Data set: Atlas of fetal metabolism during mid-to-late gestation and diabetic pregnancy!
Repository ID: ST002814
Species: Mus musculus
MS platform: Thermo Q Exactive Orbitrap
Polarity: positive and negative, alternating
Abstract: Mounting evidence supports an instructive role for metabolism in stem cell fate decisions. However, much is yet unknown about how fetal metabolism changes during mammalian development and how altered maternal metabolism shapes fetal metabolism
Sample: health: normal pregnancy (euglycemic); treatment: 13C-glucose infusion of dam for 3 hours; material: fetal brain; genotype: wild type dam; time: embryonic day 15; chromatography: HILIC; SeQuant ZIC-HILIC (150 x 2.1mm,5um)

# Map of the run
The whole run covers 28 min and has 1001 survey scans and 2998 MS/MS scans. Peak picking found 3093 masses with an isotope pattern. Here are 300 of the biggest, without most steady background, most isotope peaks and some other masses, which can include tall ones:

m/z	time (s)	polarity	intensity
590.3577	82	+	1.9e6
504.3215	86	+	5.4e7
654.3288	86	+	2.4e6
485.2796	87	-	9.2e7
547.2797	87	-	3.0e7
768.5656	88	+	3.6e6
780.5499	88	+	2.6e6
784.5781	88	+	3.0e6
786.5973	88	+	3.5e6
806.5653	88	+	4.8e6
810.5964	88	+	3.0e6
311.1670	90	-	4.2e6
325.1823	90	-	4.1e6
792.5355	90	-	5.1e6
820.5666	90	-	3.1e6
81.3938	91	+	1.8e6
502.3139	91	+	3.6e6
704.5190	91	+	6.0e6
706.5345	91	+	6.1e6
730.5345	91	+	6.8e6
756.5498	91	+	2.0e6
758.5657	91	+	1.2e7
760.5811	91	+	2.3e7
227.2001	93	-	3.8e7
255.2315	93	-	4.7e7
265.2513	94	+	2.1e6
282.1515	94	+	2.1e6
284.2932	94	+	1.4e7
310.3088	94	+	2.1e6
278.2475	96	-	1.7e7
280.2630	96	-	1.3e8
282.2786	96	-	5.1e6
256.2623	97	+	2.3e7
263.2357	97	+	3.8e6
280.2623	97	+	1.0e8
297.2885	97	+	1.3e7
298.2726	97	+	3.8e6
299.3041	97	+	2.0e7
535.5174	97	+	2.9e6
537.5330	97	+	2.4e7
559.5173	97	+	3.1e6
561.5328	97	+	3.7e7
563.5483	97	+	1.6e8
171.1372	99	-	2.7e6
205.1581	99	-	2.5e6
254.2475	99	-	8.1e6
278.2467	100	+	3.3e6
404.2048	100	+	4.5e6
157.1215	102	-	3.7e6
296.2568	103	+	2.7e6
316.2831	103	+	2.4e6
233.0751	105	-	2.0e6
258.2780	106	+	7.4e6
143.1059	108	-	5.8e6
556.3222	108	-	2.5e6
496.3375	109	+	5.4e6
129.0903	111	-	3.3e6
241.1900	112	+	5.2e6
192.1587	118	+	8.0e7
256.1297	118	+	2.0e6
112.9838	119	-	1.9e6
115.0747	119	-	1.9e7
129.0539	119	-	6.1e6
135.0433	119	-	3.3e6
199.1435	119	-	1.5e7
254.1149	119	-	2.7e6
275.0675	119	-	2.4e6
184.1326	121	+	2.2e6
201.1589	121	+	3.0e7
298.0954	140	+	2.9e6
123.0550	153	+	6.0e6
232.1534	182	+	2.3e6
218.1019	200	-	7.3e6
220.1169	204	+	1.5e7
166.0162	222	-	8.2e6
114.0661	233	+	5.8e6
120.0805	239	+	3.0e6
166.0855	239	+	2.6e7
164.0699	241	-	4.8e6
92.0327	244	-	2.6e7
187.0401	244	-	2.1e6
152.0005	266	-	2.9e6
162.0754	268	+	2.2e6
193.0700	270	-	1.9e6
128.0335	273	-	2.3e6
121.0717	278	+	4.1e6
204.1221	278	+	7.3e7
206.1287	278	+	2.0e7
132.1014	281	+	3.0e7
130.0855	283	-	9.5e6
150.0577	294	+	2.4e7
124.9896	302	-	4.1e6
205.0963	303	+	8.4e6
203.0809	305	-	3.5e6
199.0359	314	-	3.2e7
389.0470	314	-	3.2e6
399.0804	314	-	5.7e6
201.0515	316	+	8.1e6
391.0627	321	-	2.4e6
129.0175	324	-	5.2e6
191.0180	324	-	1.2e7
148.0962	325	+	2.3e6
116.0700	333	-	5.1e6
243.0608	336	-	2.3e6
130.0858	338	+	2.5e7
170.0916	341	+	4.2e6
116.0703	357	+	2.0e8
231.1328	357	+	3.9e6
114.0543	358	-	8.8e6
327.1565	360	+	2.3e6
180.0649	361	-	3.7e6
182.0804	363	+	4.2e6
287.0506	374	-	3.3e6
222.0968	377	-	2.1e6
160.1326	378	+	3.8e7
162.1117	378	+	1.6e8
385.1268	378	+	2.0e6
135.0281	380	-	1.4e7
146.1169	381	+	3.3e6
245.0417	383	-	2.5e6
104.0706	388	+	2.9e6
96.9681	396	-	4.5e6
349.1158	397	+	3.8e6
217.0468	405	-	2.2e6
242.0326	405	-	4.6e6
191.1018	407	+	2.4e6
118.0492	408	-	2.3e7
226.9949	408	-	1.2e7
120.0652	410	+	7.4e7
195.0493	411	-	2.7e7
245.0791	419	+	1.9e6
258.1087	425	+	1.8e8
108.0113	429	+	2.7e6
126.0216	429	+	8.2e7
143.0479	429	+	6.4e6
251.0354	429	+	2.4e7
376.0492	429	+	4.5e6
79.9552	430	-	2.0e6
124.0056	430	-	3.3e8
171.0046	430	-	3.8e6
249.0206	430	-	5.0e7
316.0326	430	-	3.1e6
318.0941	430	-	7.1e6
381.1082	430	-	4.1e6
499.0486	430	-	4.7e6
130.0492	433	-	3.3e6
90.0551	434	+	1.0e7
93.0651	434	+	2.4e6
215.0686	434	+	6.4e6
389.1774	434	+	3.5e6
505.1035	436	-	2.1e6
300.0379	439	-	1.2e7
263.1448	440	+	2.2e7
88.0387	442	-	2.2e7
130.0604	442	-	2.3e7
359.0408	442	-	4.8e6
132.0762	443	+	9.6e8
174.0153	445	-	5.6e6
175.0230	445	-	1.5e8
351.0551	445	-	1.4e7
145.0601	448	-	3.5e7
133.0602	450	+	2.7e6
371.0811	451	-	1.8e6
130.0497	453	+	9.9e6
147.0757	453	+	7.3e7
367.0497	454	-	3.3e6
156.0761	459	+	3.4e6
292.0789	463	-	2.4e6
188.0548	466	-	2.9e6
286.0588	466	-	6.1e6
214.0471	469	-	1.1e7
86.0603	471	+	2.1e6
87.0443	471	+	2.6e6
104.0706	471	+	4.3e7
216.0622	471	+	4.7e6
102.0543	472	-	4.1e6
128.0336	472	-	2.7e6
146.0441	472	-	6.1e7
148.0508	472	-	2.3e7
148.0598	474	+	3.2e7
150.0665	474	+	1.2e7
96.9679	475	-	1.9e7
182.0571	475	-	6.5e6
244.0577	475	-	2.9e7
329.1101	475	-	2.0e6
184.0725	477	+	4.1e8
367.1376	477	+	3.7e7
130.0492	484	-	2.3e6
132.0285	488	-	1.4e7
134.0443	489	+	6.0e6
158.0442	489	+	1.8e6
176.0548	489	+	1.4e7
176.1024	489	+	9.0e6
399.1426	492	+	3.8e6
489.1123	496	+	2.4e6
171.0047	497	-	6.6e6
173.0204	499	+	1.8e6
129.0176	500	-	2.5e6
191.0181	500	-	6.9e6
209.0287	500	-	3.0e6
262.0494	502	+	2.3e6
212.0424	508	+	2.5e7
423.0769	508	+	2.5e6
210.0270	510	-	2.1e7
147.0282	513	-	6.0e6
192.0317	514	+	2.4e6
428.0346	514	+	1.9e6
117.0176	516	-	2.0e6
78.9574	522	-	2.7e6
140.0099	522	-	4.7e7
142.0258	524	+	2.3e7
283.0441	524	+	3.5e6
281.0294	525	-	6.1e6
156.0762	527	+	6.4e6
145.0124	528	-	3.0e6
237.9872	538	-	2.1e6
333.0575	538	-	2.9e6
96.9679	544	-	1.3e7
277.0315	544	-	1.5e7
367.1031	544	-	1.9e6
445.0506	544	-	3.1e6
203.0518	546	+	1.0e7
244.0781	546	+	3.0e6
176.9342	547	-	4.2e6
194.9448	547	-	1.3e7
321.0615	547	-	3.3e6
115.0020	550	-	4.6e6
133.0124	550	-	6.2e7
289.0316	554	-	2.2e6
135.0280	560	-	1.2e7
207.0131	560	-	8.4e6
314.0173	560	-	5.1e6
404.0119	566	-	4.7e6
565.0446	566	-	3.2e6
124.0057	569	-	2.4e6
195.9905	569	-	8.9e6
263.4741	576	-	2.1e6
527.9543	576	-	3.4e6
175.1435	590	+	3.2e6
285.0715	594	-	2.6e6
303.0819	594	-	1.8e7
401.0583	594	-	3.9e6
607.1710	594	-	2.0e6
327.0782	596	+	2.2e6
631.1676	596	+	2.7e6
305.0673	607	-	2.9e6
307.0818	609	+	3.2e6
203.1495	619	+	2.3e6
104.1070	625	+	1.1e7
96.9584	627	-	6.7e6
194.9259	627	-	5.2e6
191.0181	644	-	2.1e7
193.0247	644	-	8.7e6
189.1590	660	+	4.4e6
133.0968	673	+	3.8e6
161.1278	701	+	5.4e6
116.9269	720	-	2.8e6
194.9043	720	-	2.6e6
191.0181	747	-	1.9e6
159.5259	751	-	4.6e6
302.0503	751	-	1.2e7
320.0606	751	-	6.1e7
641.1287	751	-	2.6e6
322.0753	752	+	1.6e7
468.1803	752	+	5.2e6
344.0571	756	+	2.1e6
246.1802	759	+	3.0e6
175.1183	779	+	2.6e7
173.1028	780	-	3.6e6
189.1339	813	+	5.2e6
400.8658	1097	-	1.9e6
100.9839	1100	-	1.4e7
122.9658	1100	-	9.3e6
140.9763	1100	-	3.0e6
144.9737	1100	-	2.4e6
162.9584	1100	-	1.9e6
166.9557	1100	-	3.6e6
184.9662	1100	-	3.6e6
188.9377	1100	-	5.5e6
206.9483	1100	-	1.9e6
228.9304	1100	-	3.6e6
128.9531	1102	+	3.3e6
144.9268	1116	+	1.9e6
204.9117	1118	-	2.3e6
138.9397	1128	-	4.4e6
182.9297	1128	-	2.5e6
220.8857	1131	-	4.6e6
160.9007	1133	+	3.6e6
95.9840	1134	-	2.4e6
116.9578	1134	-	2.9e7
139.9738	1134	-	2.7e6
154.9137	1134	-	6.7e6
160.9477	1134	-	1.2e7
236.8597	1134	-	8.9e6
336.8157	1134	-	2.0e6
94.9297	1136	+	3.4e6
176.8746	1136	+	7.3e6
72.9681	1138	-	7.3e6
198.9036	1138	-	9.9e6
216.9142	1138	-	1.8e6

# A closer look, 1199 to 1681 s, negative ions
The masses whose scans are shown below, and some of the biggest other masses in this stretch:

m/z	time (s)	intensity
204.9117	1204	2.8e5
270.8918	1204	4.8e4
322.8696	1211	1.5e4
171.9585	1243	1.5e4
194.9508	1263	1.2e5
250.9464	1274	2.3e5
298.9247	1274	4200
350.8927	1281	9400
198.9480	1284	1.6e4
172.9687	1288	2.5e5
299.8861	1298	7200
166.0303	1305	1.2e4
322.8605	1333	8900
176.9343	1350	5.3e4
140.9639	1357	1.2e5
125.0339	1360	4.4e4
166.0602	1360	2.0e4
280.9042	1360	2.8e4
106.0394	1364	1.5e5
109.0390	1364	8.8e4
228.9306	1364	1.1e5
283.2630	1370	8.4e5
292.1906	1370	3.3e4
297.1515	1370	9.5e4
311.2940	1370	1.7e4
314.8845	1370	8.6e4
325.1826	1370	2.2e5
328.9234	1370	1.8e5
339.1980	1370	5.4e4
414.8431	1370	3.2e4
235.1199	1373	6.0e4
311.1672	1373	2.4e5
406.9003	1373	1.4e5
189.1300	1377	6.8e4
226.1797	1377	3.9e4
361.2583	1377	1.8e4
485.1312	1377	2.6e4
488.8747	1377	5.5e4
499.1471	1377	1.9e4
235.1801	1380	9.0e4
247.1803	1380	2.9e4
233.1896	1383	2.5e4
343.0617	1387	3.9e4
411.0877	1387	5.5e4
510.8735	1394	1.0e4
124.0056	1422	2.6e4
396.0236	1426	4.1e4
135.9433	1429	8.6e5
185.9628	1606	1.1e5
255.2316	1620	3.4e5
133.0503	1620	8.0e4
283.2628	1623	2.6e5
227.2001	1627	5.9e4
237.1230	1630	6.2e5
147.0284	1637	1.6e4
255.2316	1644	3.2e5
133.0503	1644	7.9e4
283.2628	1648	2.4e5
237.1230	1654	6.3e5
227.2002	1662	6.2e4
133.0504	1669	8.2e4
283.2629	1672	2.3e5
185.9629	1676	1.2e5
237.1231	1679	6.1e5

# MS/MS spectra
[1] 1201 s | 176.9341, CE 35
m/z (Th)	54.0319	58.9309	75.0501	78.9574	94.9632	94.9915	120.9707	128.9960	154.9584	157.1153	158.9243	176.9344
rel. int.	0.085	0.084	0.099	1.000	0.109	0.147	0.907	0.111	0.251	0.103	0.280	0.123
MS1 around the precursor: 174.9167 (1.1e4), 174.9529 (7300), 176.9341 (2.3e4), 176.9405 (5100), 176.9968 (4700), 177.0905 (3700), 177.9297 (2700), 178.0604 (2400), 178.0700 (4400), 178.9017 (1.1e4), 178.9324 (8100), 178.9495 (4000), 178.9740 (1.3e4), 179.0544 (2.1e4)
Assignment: Likely inorganic or metal-containing ion. Confidence 0.80.

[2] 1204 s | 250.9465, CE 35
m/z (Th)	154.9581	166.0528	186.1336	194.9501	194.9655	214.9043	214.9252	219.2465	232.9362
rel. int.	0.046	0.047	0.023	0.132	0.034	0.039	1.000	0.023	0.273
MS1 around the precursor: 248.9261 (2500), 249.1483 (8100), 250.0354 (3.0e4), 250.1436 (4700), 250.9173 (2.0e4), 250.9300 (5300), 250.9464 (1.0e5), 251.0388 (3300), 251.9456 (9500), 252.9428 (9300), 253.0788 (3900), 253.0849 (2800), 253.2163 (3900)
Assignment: Likely inorganic or metal-containing ion. Confidence 0.80.

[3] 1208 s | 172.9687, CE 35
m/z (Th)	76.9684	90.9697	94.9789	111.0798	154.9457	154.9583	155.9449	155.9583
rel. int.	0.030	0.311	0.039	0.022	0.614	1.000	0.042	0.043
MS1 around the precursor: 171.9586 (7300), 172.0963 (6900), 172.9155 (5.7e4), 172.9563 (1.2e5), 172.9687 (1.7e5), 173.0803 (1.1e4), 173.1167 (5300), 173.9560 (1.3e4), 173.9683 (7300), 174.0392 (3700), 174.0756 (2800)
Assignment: Likely inorganic or metal-containing ion. Confidence 0.80. The spectrum may be mixed.

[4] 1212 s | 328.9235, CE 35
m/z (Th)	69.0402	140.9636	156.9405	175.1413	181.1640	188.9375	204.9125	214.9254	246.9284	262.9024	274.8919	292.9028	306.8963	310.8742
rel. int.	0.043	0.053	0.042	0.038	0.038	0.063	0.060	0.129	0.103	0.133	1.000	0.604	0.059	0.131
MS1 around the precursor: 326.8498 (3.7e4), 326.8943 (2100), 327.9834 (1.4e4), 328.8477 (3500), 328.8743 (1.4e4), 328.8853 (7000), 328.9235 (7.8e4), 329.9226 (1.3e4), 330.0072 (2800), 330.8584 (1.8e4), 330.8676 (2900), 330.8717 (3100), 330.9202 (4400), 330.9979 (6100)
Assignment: Likely inorganic or metal-containing ion. Confidence 0.80.

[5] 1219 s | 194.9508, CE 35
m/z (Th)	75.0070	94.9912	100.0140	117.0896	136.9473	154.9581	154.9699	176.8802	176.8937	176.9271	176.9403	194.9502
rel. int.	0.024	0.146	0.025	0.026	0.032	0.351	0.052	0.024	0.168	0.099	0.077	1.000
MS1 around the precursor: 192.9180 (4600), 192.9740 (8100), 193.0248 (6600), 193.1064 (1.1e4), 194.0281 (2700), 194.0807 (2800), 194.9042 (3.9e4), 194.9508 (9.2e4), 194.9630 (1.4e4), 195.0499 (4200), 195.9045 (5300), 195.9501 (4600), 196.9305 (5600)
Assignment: Likely inorganic or metal-containing ion. Confidence 0.80.

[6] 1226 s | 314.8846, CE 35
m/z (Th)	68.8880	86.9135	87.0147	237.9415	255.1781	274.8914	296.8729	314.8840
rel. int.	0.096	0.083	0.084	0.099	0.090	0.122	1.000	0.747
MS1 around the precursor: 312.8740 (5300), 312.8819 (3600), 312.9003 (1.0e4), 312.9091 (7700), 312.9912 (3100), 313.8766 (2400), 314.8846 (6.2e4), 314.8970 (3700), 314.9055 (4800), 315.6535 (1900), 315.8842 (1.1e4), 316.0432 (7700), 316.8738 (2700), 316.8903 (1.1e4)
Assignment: Likely inorganic or metal-containing ion. Confidence 0.65.

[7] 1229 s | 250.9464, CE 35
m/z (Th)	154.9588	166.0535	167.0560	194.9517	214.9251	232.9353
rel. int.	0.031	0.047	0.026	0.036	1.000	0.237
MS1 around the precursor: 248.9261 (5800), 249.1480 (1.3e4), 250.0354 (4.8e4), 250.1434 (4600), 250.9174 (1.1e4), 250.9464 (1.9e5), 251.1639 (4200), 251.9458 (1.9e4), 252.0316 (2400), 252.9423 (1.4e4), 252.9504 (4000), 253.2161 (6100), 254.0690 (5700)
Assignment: Likely inorganic or metal-containing ion. Confidence 0.80.

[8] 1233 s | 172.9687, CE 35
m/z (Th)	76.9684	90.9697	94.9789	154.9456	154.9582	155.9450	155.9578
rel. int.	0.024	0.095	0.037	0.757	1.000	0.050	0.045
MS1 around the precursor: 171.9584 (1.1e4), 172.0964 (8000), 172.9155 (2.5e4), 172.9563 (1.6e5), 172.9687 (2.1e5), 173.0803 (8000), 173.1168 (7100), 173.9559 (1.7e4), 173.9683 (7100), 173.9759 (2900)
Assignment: Likely inorganic or metal-containing ion. Confidence 0.80. The spectrum may be mixed.

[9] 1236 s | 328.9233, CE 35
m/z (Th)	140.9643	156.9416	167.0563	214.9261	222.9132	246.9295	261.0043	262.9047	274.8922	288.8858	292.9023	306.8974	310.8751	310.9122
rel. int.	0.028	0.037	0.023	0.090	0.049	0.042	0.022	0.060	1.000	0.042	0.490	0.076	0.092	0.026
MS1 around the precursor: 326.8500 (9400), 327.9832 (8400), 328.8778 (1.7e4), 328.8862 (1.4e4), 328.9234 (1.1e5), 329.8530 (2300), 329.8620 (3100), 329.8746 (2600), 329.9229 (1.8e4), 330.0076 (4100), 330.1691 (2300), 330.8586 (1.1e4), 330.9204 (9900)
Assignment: Likely inorganic or metal-containing ion. Confidence 0.80.

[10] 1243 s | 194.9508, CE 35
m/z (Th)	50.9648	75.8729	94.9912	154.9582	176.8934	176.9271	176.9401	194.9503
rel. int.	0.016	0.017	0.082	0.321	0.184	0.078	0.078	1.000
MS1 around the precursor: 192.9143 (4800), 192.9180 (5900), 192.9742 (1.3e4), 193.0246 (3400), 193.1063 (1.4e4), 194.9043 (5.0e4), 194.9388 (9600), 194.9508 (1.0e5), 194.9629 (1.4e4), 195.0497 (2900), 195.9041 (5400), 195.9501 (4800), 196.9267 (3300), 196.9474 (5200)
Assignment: Likely inorganic or metal-containing ion. Confidence 0.80.

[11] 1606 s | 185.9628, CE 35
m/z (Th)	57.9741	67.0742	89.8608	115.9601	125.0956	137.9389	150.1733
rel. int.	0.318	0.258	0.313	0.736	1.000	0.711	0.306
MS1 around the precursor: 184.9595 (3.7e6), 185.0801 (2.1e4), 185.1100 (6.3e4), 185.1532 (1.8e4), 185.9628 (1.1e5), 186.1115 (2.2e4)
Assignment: Likely inorganic or metal-containing ion. Confidence 0.80.

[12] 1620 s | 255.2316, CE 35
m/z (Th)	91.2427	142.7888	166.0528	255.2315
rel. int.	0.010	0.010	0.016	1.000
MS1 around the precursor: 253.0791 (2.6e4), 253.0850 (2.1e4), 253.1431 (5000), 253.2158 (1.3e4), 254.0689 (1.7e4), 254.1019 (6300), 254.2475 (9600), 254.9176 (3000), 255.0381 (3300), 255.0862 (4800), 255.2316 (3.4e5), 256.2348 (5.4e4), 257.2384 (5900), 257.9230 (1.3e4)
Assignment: Ion formula C16H31O2-; adduct and structure open. This scan alone may not settle the call.

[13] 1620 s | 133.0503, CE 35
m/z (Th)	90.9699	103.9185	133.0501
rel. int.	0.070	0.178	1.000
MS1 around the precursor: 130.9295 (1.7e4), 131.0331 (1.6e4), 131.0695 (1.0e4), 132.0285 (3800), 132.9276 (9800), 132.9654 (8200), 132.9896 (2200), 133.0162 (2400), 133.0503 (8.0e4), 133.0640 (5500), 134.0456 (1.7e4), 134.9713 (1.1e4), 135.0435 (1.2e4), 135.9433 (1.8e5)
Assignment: Tentative composition C5H9O4-. This scan alone may not settle the call.

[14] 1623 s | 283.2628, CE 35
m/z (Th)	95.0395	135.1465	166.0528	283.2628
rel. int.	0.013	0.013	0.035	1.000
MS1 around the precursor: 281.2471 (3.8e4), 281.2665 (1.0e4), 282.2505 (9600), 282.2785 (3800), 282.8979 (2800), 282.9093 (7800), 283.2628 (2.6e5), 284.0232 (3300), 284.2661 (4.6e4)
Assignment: Ion formula C18H35O2-; adduct and structure open.

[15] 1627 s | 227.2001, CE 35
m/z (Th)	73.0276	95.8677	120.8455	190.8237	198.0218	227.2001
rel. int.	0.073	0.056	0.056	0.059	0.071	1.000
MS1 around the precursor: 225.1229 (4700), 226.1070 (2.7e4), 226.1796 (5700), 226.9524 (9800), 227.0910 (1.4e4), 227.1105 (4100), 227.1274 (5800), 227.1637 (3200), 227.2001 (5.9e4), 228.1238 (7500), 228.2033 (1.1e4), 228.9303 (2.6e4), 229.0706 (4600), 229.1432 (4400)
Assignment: Tentative composition C14H27O2-.

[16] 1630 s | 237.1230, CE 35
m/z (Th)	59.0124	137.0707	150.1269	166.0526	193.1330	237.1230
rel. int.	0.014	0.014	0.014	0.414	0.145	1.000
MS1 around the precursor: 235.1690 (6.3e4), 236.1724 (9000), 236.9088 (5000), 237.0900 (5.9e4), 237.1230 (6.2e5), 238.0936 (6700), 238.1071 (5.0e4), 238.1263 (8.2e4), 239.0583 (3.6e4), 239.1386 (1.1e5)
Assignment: Tentative composition C12H17N2O3-.

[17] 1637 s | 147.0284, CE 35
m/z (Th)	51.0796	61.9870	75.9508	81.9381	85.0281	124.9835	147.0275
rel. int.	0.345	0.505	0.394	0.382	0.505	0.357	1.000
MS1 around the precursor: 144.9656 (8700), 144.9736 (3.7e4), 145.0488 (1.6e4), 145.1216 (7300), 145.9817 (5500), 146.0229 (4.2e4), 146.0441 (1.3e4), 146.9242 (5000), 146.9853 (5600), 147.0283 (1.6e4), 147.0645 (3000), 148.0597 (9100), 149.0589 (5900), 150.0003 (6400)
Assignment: Likely inorganic or metal-containing ion. Confidence 0.65.

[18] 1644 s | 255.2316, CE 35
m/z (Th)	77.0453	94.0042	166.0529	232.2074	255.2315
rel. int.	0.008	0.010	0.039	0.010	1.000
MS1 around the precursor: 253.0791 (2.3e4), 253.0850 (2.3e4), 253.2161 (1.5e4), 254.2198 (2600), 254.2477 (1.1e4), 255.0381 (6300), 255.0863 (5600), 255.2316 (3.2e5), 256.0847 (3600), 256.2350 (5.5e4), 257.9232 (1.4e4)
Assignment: Ion formula C16H31O2-; adduct and structure open.

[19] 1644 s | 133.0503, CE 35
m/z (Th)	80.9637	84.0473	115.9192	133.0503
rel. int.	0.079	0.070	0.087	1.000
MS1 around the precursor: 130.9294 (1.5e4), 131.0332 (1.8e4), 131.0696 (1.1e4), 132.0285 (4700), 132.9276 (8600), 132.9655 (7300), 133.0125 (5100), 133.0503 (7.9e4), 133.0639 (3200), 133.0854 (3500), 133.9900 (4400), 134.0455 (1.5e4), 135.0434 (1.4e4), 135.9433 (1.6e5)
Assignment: Tentative composition C5H9O4-.

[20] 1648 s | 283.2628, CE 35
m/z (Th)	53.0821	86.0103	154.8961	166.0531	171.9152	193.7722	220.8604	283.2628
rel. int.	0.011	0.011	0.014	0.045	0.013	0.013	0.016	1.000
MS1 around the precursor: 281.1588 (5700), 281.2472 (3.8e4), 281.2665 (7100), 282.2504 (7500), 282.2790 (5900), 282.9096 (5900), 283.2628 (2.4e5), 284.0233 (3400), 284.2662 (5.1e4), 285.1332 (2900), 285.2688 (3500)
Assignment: Tentative composition C18H35O2-.

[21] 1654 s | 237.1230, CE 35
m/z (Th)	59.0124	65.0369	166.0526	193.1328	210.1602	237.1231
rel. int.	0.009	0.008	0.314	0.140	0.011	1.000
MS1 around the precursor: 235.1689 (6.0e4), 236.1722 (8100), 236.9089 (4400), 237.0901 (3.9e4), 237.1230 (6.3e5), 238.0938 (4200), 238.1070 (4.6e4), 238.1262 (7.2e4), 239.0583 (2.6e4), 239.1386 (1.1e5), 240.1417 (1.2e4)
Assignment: Tentative composition C12H17N2O3-. This scan alone may not settle the call.

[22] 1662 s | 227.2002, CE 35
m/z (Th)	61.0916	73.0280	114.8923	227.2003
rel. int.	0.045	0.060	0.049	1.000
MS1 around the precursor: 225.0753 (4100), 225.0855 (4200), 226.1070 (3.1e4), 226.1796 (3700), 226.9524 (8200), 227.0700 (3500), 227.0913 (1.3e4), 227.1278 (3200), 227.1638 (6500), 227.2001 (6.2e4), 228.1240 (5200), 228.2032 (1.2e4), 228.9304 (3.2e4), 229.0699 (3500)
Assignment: Tentative composition C14H27O2-.

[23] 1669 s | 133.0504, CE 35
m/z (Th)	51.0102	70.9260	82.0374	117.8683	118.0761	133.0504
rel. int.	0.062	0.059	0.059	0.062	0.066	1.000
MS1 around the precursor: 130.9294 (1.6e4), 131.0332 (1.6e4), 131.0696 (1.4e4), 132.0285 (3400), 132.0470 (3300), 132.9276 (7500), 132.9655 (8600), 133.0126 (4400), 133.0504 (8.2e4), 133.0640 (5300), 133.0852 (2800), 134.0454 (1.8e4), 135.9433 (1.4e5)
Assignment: Tentative composition C5H9O4-.

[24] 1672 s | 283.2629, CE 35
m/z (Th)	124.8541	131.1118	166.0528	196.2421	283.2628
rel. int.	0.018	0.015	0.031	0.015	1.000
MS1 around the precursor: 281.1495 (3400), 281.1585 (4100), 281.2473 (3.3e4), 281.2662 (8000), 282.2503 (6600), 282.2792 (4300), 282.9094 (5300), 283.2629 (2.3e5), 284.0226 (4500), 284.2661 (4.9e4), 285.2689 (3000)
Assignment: Tentative composition C18H35O2-.

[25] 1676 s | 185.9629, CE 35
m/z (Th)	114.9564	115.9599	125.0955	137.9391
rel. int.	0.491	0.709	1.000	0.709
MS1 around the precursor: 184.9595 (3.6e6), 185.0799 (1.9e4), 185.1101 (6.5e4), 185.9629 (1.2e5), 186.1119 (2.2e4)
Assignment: Likely inorganic or metal-containing ion. Confidence 0.80.

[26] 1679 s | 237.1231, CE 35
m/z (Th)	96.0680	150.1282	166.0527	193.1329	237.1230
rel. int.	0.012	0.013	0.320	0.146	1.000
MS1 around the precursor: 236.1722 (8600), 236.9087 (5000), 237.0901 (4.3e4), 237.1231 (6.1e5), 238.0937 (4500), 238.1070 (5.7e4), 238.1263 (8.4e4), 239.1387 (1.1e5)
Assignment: Tentative composition C12H17N2O3-.

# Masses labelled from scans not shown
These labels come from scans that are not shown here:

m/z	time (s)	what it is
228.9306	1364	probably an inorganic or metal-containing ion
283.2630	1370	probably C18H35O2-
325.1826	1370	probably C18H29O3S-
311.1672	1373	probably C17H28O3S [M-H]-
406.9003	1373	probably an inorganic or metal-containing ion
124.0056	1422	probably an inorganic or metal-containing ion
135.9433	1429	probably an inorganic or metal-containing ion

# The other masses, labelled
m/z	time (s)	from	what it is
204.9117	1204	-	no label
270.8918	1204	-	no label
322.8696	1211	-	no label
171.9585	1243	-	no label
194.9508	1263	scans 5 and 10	probably an inorganic or metal-containing ion
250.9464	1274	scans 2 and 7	probably an inorganic or metal-containing ion
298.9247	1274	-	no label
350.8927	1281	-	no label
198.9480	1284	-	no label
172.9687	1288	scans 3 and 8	probably an inorganic or metal-containing ion
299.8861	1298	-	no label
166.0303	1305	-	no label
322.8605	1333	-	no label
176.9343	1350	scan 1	probably an inorganic or metal-containing ion
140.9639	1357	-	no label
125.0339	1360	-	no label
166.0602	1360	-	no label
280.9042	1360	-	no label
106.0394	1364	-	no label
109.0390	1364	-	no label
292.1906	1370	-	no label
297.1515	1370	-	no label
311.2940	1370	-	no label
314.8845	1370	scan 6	probably an inorganic or metal-containing ion
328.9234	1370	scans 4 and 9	probably an inorganic or metal-containing ion
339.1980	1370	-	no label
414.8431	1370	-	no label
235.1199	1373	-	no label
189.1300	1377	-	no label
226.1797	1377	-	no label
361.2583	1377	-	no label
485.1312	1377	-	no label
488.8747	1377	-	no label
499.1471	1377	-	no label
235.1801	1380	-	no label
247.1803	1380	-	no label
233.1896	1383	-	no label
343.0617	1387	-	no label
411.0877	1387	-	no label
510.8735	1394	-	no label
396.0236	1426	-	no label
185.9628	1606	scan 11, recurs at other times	probably an inorganic or metal-containing ion (perhaps background, or a peak's tail)
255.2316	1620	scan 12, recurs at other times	probably C16H31O2- (perhaps background, or a peak's tail)
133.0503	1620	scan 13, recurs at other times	tentatively C5H9O4- (perhaps background, or a peak's tail)
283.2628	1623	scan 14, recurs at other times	probably C18H35O2- (perhaps background, or a peak's tail)
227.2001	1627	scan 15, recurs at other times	tentatively C14H27O2- (perhaps background, or a peak's tail)
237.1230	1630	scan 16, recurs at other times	tentatively C12H17N2O3- (perhaps background, or a peak's tail)
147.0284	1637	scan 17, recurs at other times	probably an inorganic or metal-containing ion (perhaps background, or a peak's tail)
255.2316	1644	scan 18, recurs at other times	probably C16H31O2- (perhaps background, or a peak's tail)
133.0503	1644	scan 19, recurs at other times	tentatively C5H9O4- (perhaps background, or a peak's tail)
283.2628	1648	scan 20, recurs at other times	tentatively C18H35O2- (perhaps background, or a peak's tail)
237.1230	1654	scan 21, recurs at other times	tentatively C12H17N2O3- (perhaps background, or a peak's tail)
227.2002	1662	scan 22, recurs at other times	tentatively C14H27O2- (perhaps background, or a peak's tail)
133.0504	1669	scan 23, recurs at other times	tentatively C5H9O4- (perhaps background, or a peak's tail)
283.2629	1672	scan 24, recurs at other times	tentatively C18H35O2- (perhaps background, or a peak's tail)
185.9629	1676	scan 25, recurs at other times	probably an inorganic or metal-containing ion (perhaps background, or a peak's tail)
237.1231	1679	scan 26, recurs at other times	tentatively C12H17N2O3- (perhaps background, or a peak's tail)